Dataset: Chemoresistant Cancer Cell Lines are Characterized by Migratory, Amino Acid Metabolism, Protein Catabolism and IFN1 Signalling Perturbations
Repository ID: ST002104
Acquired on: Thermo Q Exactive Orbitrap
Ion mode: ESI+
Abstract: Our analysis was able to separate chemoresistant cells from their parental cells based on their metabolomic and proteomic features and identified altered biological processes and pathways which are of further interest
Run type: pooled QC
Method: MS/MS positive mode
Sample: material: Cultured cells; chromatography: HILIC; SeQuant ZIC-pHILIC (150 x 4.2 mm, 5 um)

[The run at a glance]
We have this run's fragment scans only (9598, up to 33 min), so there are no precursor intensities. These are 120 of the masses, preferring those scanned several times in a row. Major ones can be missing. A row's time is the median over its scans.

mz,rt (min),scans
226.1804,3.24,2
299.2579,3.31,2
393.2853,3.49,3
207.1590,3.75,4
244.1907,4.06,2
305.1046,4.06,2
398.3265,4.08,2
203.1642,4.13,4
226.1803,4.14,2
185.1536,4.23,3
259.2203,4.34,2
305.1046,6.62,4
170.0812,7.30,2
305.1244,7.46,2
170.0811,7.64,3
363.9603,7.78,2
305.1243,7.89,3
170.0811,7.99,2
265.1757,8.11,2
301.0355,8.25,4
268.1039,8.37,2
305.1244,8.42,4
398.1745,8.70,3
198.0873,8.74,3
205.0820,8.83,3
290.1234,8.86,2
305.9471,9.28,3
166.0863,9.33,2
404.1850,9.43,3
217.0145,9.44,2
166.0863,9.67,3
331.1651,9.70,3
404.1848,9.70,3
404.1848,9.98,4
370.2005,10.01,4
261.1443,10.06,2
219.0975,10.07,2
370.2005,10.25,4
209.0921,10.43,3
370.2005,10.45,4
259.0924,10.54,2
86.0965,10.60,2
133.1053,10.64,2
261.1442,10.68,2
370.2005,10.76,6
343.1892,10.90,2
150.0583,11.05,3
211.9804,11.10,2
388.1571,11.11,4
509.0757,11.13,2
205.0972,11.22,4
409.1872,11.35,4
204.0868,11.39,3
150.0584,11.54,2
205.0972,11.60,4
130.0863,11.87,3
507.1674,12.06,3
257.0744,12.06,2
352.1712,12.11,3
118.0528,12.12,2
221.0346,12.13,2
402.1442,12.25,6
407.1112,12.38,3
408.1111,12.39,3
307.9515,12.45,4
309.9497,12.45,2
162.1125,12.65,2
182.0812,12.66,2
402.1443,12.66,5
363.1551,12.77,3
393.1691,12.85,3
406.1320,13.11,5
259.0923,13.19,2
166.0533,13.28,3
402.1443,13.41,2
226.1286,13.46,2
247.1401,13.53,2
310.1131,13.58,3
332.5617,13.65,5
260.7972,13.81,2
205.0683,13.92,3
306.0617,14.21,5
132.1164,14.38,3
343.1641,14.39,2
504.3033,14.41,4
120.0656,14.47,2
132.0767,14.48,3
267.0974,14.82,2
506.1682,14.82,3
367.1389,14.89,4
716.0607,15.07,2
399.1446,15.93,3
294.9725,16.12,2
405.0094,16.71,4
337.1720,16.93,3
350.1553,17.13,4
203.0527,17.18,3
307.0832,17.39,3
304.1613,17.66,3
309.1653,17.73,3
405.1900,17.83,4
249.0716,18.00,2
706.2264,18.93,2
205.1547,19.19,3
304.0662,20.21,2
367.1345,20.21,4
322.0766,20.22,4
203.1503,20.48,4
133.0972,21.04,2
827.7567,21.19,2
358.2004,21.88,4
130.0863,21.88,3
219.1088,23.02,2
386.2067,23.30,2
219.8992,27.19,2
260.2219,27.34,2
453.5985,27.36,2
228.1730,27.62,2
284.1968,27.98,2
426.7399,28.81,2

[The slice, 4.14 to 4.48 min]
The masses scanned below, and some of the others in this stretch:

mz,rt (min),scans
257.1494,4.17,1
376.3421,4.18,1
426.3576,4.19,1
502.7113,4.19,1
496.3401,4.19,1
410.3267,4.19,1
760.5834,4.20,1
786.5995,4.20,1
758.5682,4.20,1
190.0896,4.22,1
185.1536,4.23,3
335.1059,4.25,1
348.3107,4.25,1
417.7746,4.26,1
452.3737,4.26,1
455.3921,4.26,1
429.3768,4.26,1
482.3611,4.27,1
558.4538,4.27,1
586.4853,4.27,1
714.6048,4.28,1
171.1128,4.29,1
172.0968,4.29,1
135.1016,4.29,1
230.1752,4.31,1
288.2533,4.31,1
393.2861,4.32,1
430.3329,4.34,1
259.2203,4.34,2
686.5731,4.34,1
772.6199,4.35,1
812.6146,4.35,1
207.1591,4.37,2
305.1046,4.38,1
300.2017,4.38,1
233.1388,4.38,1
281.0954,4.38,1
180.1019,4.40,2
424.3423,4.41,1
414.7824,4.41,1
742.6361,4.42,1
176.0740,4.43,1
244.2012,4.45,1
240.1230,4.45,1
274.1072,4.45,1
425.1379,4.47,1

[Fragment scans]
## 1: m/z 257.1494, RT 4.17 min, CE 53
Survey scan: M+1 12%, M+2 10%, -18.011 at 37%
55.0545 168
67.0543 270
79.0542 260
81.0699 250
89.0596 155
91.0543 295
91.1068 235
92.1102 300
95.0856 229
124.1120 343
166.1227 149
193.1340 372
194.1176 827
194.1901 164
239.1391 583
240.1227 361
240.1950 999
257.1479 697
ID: Mass differences fit NH3 to 240.1227, H2O to 239.1391, CH2O2 + H2O to 193.1340. By mass alone: 166.1227 C10H16NO+, 124.1120 C8H14N+, 95.0856 C7H11+, 91.0543 C7H7+, 89.0596 C4H9O2+, 81.0699 C6H9+, 79.0542 C6H7+, 67.0543 C5H7+, 55.0545 C4H7+. No formula scored well. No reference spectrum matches.

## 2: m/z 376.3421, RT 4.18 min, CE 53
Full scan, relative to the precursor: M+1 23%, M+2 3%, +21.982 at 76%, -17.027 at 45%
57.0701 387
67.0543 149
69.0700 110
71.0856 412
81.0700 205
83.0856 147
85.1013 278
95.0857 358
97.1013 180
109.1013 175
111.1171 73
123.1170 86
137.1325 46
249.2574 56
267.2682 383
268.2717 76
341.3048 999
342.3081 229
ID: C21H42O4, [M+NH4]+: MG 18:0 or an isomer (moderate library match).
Assigned peaks:
71.0856 C5H11+
81.0700 C6H9+
83.0856 C6H11+
85.1013 C6H13+
95.0857 C7H11+
97.1013 C7H13+
109.1013 C8H13+
111.1171 C8H15+
123.1170 C9H15+
137.1325 C10H17+
249.2574 C18H33+
267.2682 C18H35O+
341.3048 C21H41O3+

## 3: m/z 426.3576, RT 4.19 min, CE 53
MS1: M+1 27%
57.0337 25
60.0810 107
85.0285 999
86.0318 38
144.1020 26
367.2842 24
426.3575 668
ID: Ion formula C25H48NO4+; adduct and structure open. Estimated probability 1.00. Class: Fatty Acyls.
Assigned peaks:
60.0810 C3H10N+
85.0285 C4H5O2+
426.3575 precursor

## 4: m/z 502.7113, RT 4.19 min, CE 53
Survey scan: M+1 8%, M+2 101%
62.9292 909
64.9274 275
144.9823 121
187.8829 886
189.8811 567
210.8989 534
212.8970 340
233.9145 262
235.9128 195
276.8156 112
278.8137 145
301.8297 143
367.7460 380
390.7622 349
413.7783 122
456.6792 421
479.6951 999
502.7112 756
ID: Reads as inorganic or metal-containing ion. Estimated probability 0.80.

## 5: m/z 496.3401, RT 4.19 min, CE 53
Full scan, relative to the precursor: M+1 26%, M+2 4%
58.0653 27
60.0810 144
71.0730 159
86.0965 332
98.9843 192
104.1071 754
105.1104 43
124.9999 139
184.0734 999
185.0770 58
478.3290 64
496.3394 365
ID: Fragments are those of a lysophosphatidylcholine. Mass fits LPC 16:0, C24H50NO7P, as [M+H]+.
Assigned peaks:
60.0810 C3H10N+
86.0965 C5H12N+
98.9843 H4O4P+
104.1071 C5H14NO+
124.9999 C2H6O4P+
184.0734 C5H15NO4P+
478.3290 C24H49NO6P+
496.3394 precursor

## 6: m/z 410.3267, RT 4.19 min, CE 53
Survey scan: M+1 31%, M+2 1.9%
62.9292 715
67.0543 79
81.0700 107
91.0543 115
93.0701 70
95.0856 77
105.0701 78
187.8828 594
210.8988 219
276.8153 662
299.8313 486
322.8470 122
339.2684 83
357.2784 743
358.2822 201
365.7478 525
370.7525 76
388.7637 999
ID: Ion formula C24H44NO4+; adduct and structure open. Much of the strong signal is not assigned to this ion.

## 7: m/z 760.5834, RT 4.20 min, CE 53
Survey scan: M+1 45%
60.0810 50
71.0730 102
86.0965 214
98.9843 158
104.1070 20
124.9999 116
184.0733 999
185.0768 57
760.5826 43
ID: [M+H]+ of PC 34:1, C42H82NO8P (rule-based lipid annotation).
Assigned peaks:
60.0810 C3H10N+
86.0965 C5H12N+
98.9843 H4O4P+
124.9999 C2H6O4P+
184.0733 C5H15NO4P+
760.5826 precursor

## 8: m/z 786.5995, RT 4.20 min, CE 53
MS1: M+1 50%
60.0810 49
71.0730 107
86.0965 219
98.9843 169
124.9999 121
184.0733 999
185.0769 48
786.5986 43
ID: Level 3: PC 36:2 | C44H84NO8P | [M+H]+.
Assigned peaks:
60.0810 C3H10N+
86.0965 C5H12N+
98.9843 H4O4P+
124.9999 C2H6O4P+
184.0733 C5H15NO4P+
786.5986 precursor

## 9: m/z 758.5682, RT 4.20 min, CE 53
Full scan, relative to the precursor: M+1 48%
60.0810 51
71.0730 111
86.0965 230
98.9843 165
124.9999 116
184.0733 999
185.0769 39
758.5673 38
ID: [M+H]+ of PC 34:2, C42H80NO8P (rule-based lipid annotation).
Assigned peaks:
60.0810 C3H10N+
86.0965 C5H12N+
98.9843 H4O4P+
124.9999 C2H6O4P+
184.0733 C5H15NO4P+
758.5673 precursor

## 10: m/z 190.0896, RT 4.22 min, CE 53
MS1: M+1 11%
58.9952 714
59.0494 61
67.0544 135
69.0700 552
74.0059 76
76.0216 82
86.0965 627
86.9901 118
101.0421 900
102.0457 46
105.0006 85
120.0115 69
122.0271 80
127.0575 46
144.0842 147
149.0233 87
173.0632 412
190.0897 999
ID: Ion C8H16NO2S+, likely [M+H]+ of C8H15NO2S; structure open. Estimated probability 0.95. Class: Carboxylic acids and derivatives.
Structure candidates for C8H15NO2S [M+H]+, most likely first:
2-(2-methylpropyl)-1,3-thiazolidine-4-carboxylic acid, CC(C)CC1NC(C(=O)O)CS1 0.10
2-butan-2-yl-1,3-thiazolidine-4-carboxylic acid, CCC(C)C1NC(C(=O)O)CS1 0.10
2-butyl-1,3-thiazolidine-4-carboxylic acid, CCCCC1NC(C(=O)O)CS1 0.07
2-(tert-butyl)-1,3-thiazolane-4-carboxylic acid, CC(C)(C)C1NC(C(=O)O)CS1 0.04
2,2-diethyl-1,3-thiazolidine-4-carboxylic acid, CCC1(CC)NC(C(=O)O)CS1 0.03
something else 0.66
Assigned peaks:
58.9952 C2H3S+
59.0494 C3H7O+
67.0544 C5H7+
69.0700 C5H9+
74.0059 C2H4NS+
76.0216 C2H6NS+
86.0965 C5H12N+
86.9901 C3H3OS+
101.0421 C5H9S+
105.0006 C3H5O2S+
120.0115 C3H6NO2S+
122.0271 C3H8NO2S+
127.0575 C7H11S+
144.0842 C7H14NS+
173.0632 C8H13O2S+
190.0897 precursor

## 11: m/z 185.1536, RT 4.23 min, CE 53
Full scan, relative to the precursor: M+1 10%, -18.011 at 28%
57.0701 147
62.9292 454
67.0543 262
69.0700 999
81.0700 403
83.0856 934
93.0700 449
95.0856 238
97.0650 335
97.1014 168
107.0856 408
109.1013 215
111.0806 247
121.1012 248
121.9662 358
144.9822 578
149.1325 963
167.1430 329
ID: Ion formula C11H21O2+; adduct and structure open. Estimated probability 1.00.
Assigned peaks:
57.0701 C4H9+
67.0543 C5H7+
69.0700 C5H9+
81.0700 C6H9+
83.0856 C6H11+
93.0700 C7H9+
95.0856 C7H11+
97.0650 C6H9O+
97.1014 C7H13+
107.0856 C8H11+
109.1013 C8H13+
111.0806 C7H11O+
121.1012 C9H13+
149.1325 C11H17+
167.1430 C11H19O+

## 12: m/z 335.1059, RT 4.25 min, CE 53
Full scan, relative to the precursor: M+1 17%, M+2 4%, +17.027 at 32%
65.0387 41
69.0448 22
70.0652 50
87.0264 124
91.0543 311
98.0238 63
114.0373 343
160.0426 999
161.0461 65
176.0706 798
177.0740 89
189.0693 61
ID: Putatively Penicillin G (C16H18N2O4S, [M+H]+): CC1(C)SC2C(NC(=O)Cc3ccccc3)C(=O)N2C1C(=O)O.
Assigned peaks:
69.0448 C3H5N2+
70.0652 C4H8N+
87.0264 C4H7S+
91.0543 C7H7+ benzyl/tropylium
98.0238 C4H4NO2+
114.0373 C5H8NS+
160.0426 C6H10NO2S+
176.0706 C10H10NO2+

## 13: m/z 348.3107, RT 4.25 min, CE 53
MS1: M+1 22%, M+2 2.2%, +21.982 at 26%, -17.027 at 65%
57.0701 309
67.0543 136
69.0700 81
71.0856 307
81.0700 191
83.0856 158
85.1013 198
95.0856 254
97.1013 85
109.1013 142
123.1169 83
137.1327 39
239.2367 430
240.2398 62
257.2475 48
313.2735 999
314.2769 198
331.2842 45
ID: Tentative: MG 16:0 (C19H38O4, [M+NH4]+). The spectrum gives chain length, not branching or attachment site.
Assigned peaks:
71.0856 C5H11+
81.0700 C6H9+
83.0856 C6H11+
85.1013 C6H13+
95.0856 C7H11+
97.1013 C7H13+
109.1013 C8H13+
123.1169 C9H15+
137.1327 C10H17+
239.2367 C16H31O+
257.2475 C16H33O2+
313.2735 C19H37O3+
331.2842 C19H39O4+

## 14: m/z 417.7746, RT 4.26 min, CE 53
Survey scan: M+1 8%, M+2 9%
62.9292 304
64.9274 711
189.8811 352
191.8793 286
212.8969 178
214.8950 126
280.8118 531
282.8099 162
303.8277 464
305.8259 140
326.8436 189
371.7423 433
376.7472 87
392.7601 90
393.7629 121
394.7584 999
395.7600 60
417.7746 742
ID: Reads as inorganic or metal-containing ion. Estimated probability 0.80.

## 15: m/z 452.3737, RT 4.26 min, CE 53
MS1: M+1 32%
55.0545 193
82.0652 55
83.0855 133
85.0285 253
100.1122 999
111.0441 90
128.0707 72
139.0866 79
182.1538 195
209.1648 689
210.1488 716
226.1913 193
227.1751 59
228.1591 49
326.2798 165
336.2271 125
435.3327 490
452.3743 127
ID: By mass alone: 139.0866 C7H11N2O+, 128.0707 C6H10NO2+, 111.0441 C6H7O2+, 100.1122 C6H14N+, 85.0285 C4H5O2+, 83.0855 C6H11+, 82.0652 C5H8N+, 55.0545 C4H7+. No formula scored well. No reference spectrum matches.

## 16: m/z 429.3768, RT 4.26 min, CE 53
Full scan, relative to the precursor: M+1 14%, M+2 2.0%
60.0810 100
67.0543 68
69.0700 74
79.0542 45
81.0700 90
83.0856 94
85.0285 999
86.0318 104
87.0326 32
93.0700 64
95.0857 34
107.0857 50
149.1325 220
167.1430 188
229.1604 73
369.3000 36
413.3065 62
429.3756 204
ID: By mass alone: 167.1430 C11H19O+, 149.1325 C11H17+, 93.0700 C7H9+, 85.0285 C4H5O2+, 83.0856 C6H11+, 81.0700 C6H9+, 69.0700 C5H9+, 67.0543 C5H7+, 60.0810 C3H10N+. No formula scored well. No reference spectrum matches.

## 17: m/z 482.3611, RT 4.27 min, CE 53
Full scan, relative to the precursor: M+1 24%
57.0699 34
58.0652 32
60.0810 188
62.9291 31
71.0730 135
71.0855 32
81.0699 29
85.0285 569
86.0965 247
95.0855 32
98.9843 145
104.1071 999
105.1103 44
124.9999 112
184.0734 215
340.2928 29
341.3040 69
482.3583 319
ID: Tentative: LPC O-16:0 (C24H52NO6P, [M+H]+). (ether lysophosphatidylcholine).
Assigned peaks:
57.0699 C4H9+
58.0652 C3H8N+
60.0810 C3H10N+
86.0965 C5H12N+
98.9843 H4O4P+
104.1071 C5H14NO+
124.9999 C2H6O4P+
184.0734 C5H15NO4P+
482.3583 precursor

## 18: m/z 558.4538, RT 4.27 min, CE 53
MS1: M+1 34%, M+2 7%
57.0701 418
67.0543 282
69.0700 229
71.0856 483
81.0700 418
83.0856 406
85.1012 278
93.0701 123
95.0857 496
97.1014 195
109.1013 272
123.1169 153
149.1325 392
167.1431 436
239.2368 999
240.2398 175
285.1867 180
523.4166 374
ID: Best formula C33H56FN5O as [M+H]+; not identified further.
Assigned peaks:
57.0701 C4H9+
67.0543 C5H7+
69.0700 C5H9+
71.0856 C5H11+
81.0700 C6H9+
83.0856 C6H11+
85.1012 C6H13+
93.0701 C7H9+
95.0857 C7H11+
97.1014 C7H13+
109.1013 C8H13+
123.1169 C9H15+
149.1325 C11H17+
167.1431 C11H19O+
239.2368 C16H31O+
523.4166 C33H52FN4+

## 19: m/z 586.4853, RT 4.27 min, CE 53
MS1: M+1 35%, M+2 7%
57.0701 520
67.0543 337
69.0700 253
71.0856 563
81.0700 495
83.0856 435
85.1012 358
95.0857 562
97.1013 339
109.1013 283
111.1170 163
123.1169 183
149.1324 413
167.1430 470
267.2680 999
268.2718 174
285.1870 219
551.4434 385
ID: By mass alone: 167.1430 C11H19O+, 149.1324 C11H17+, 123.1169 C9H15+, 111.1170 C8H15+, 109.1013 C8H13+, 97.1013 C7H13+, 95.0857 C7H11+, 85.1012 C6H13+, 83.0856 C6H11+, 81.0700 C6H9+, 71.0856 C5H11+, 69.0700 C5H9+, 67.0543 C5H7+, 57.0701 C4H9+. Candidate ion formulas, none certain: C34H68NO4S+ 0.11. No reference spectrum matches.

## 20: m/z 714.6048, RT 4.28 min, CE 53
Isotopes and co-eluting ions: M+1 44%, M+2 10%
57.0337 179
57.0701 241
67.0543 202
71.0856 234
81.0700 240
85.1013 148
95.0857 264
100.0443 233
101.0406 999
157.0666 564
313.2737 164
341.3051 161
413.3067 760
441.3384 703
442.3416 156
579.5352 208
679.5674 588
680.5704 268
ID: [M+NH4]+ of DG 42:6, C45H76O5 (rule-based lipid annotation).
Assigned peaks:
57.0337 C3H5O+
57.0701 C4H9+
67.0543 C5H7+
71.0856 C5H11+
81.0700 C6H9+
85.1013 C6H13+
95.0857 C7H11+
313.2737 C19H37O3+
341.3051 C21H41O3+
413.3067 C27H41O3+
579.5352 C37H71O4+
679.5674 C45H75O4+

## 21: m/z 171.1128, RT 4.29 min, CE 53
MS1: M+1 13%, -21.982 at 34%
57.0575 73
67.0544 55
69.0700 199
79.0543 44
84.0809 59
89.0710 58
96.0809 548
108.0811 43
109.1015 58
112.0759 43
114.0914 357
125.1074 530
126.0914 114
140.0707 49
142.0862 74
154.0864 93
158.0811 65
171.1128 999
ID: Ion formula C8H15N2O2+; adduct and structure open. Estimated probability 0.99. Class: Carboxylic acids and derivatives.
Assigned peaks:
67.0544 C5H7+
69.0700 C5H9+
79.0543 C6H7+
84.0809 C5H10N+
89.0710 C3H9N2O+
96.0809 C6H10N+
108.0811 C7H10N+
112.0759 C6H10NO+
114.0914 C6H12NO+
125.1074 C7H13N2+
126.0914 C7H12NO+
140.0707 C7H10NO2+
142.0862 C7H12NO2+
154.0864 C8H12NO2+
171.1128 precursor

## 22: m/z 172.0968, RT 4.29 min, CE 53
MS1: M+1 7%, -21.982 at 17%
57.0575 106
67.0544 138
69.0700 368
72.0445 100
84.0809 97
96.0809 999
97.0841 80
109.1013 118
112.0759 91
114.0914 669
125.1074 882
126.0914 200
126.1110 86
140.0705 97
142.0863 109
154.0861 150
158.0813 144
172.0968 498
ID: Ion formula C8H14NO3+; adduct and structure open. Estimated probability 0.99.
Assigned peaks:
67.0544 C5H7+
69.0700 C5H9+
72.0445 C3H6NO+
84.0809 C5H10N+
96.0809 C6H10N+
112.0759 C6H10NO+
114.0914 C6H12NO+
126.0914 C7H12NO+
140.0705 C7H10NO2+
142.0863 C7H12NO2+
154.0861 C8H12NO2+
158.0813 C7H12NO3+
172.0968 precursor

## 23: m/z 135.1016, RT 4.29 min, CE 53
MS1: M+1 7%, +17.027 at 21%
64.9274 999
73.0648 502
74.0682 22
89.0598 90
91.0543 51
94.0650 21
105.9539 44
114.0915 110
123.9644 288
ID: Ion C6H15O3+, likely [M+H]+ of C6H14O3; structure open. Much of the strong signal is not assigned to this ion.

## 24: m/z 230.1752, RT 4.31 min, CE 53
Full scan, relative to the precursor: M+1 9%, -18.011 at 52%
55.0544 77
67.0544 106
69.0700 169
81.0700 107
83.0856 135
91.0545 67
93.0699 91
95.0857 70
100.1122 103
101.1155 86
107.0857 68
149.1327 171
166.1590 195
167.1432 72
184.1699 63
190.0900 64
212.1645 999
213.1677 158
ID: Ion C12H24NO3+, likely [M+H]+ of C12H23NO3; structure open. Estimated probability 0.93. Class: Fatty Acyls.
Structure candidates for C12H23NO3 [M+H]+, most likely first:
12-amino-12-oxododecanoic acid, NC(=O)CCCCCCCCCCC(=O)O (in silico) 0.21
something else 0.79
Assigned peaks:
55.0544 C4H7+
67.0544 C5H7+
69.0700 C5H9+
81.0700 C6H9+
83.0856 C6H11+
91.0545 C7H7+
93.0699 C7H9+
95.0857 C7H11+
100.1122 C6H14N+
107.0857 C8H11+
149.1327 C11H17+
166.1590 C11H20N+
167.1432 C11H19O+
184.1699 C11H22NO+
212.1645 C12H22NO2+

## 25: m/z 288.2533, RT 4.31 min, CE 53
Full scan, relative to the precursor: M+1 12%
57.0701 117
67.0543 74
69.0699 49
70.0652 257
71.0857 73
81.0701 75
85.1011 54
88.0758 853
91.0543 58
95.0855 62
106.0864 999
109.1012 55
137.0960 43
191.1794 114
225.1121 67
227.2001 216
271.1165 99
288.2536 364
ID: [M+H]+ of C16H33NO3. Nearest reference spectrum Lauryl diethanolamide, CCCCCCCCCCCC(=O)N(CCO)CCO; the fit is partial, so an isomer is as likely. Chain isomers are possible. Belongs to Fatty Acyls.
Assigned peaks:
57.0701 C4H9+
67.0543 C5H7+
69.0699 C5H9+
70.0652 C4H8N+
71.0857 C5H11+
81.0701 C6H9+
88.0758 C4H10NO+
95.0855 C7H11+
106.0864 C4H12NO2+
109.1012 C8H13+
227.2001 C14H27O2+
288.2536 precursor

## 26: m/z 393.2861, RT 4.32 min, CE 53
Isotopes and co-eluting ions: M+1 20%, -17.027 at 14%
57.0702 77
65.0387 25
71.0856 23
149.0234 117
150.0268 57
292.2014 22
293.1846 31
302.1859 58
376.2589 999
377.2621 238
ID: Tentative composition C21H37N4O3+. Estimated probability 0.64.
Structure candidates for C21H33N3O3 [M+NH4]+, most likely first:
CC(C)(C)C(=O)Nc1cc(NC(=O)C(C)(C)C)cc(NC(=O)C(C)(C)C)c1 0.25
something else 0.75
Assigned peaks:
57.0702 C4H9+
149.0234 C8H5O3+
376.2589 C21H34N3O3+

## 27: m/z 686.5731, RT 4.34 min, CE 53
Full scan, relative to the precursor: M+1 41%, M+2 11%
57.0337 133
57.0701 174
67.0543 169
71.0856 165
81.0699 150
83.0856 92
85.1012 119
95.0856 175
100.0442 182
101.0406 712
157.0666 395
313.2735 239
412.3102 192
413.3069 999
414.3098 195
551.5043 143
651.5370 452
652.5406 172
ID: [M+NH4]+ of DG 16:0_24:6, C43H72O5 (rule-based lipid annotation).
Assigned peaks:
57.0337 C3H5O+
57.0701 C4H9+
67.0543 C5H7+
71.0856 C5H11+
81.0699 C6H9+
83.0856 C6H11+
85.1012 C6H13+
95.0856 C7H11+
313.2735 C19H37O3+
551.5043 C35H67O4+
651.5370 C43H71O4+

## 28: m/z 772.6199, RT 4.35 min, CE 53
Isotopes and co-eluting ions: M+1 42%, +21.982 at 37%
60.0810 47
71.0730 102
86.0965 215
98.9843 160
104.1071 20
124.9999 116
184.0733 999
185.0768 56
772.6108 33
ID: [M+H]+ of PC O-36:2, C44H86NO7P (rule-based lipid annotation).
Assigned peaks:
60.0810 C3H10N+
86.0965 C5H12N+
98.9843 H4O4P+
124.9999 C2H6O4P+
184.0733 C5H15NO4P+

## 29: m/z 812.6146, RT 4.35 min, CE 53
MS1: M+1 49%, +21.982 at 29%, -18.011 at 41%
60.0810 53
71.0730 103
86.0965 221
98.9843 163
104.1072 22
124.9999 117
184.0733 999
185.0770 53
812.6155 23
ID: Lipid: PC 38:3 (C46H86NO8P, [M+H]+).
Assigned peaks:
60.0810 C3H10N+
86.0965 C5H12N+
98.9843 H4O4P+
124.9999 C2H6O4P+
184.0733 C5H15NO4P+
812.6155 precursor

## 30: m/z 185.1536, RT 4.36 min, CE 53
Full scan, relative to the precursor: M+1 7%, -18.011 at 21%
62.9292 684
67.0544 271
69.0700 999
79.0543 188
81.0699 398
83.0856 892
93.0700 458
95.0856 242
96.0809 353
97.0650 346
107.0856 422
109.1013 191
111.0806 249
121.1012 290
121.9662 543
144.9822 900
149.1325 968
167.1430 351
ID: Ion C11H21O2+, likely [M+H]+ of C11H20O2; structure open. Estimated probability 0.93.
Structure candidates, most likely first:
delta-Undecalactone, CCCCCCC1CCCC(=O)O1 as [M+H]+ 0.14
11-hydroxyundecanoic acid, O=C(O)CCCCCCCCCCO as [M+H-H2O]+ 0.04
CCCCCCC1(C)CCC(=O)O1 as [M+H]+ 0.03
something else 0.79
Assigned peaks:
67.0544 C5H7+
69.0700 C5H9+
79.0543 C6H7+
81.0699 C6H9+
83.0856 C6H11+
93.0700 C7H9+
95.0856 C7H11+
97.0650 C6H9O+
107.0856 C8H11+
109.1013 C8H13+
111.0806 C7H11O+
121.1012 C9H13+
149.1325 C11H17+
167.1430 C11H19O+

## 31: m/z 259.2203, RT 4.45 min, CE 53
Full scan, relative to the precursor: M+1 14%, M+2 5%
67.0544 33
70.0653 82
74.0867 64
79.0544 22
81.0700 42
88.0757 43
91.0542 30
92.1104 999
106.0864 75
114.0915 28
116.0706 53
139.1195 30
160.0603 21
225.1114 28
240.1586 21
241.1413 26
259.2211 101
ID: By mass alone: 70.0653 C4H8N+. No formula scored well. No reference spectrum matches.

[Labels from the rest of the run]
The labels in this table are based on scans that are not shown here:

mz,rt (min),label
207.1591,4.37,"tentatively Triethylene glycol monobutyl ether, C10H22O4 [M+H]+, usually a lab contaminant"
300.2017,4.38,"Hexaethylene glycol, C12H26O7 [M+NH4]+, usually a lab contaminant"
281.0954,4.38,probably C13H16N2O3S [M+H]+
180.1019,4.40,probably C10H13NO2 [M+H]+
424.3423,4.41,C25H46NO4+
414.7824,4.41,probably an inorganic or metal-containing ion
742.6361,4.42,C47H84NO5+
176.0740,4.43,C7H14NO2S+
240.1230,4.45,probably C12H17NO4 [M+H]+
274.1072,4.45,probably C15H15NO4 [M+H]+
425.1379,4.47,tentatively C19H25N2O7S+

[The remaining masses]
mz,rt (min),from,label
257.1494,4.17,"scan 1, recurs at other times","no label (perhaps background, or a peak's tail)"
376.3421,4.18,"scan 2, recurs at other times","tentatively MG 18:0 or an isomer, C21H42O4 [M+NH4]+ (perhaps background, or a peak's tail)"
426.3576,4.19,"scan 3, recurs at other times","C25H48NO4+ (perhaps background, or a peak's tail)"
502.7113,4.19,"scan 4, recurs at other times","probably an inorganic or metal-containing ion (perhaps background, or a peak's tail)"
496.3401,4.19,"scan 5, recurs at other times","LPC 16:0, C24H50NO7P [M+H]+ (perhaps background, or a peak's tail)"
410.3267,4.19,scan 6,probably C24H44NO4+ (the spectrum may be mixed)
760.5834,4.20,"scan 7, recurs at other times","PC 34:1, C42H82NO8P [M+H]+ (perhaps background, or a peak's tail)"
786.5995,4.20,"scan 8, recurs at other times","PC 36:2, C44H84NO8P [M+H]+ (perhaps background, or a peak's tail)"
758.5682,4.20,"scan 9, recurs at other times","PC 34:2, C42H80NO8P [M+H]+ (perhaps background, or a peak's tail)"
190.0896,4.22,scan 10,probably C8H15NO2S [M+H]+
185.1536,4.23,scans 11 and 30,probably C11H20O2 [M+H]+
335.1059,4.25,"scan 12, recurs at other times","putatively Penicillin G, C16H18N2O4S [M+H]+ (perhaps background, or a peak's tail)"
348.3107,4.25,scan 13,"tentatively MG 16:0 or an isomer, C19H38O4 [M+NH4]+"
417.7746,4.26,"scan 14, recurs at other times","probably an inorganic or metal-containing ion (perhaps background, or a peak's tail)"
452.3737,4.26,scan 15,no label
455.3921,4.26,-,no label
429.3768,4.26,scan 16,no label
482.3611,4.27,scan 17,"tentatively LPC O-16:0 or an isomer, C24H52NO6P [M+H]+"
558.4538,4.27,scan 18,probably C33H56FN5O [M+H]+
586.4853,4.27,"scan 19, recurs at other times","no label (perhaps background, or a peak's tail)"
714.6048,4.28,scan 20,"DG 42:6, C45H76O5 [M+NH4]+"
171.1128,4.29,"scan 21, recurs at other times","C8H15N2O2+ (perhaps background, or a peak's tail)"
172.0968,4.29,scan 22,C8H14NO3+
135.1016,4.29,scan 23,probably C6H14O3 [M+H]+ (the spectrum may be mixed)
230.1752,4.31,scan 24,probably C12H23NO3 [M+H]+
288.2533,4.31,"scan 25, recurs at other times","tentatively Lauryl diethanolamide or an isomer, C16H33NO3 [M+H]+, usually a lab contaminant (perhaps background, or a peak's tail)"
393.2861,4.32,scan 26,tentatively C21H37N4O3+
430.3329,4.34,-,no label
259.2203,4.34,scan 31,no label
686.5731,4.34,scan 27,"DG 16:0_24:6, C43H72O5 [M+NH4]+"
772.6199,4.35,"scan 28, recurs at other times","PC O-36:2, C44H86NO7P [M+H]+ (perhaps background, or a peak's tail)"
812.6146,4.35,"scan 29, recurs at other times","PC 38:3, C46H86NO8P [M+H]+ (perhaps background, or a peak's tail)"
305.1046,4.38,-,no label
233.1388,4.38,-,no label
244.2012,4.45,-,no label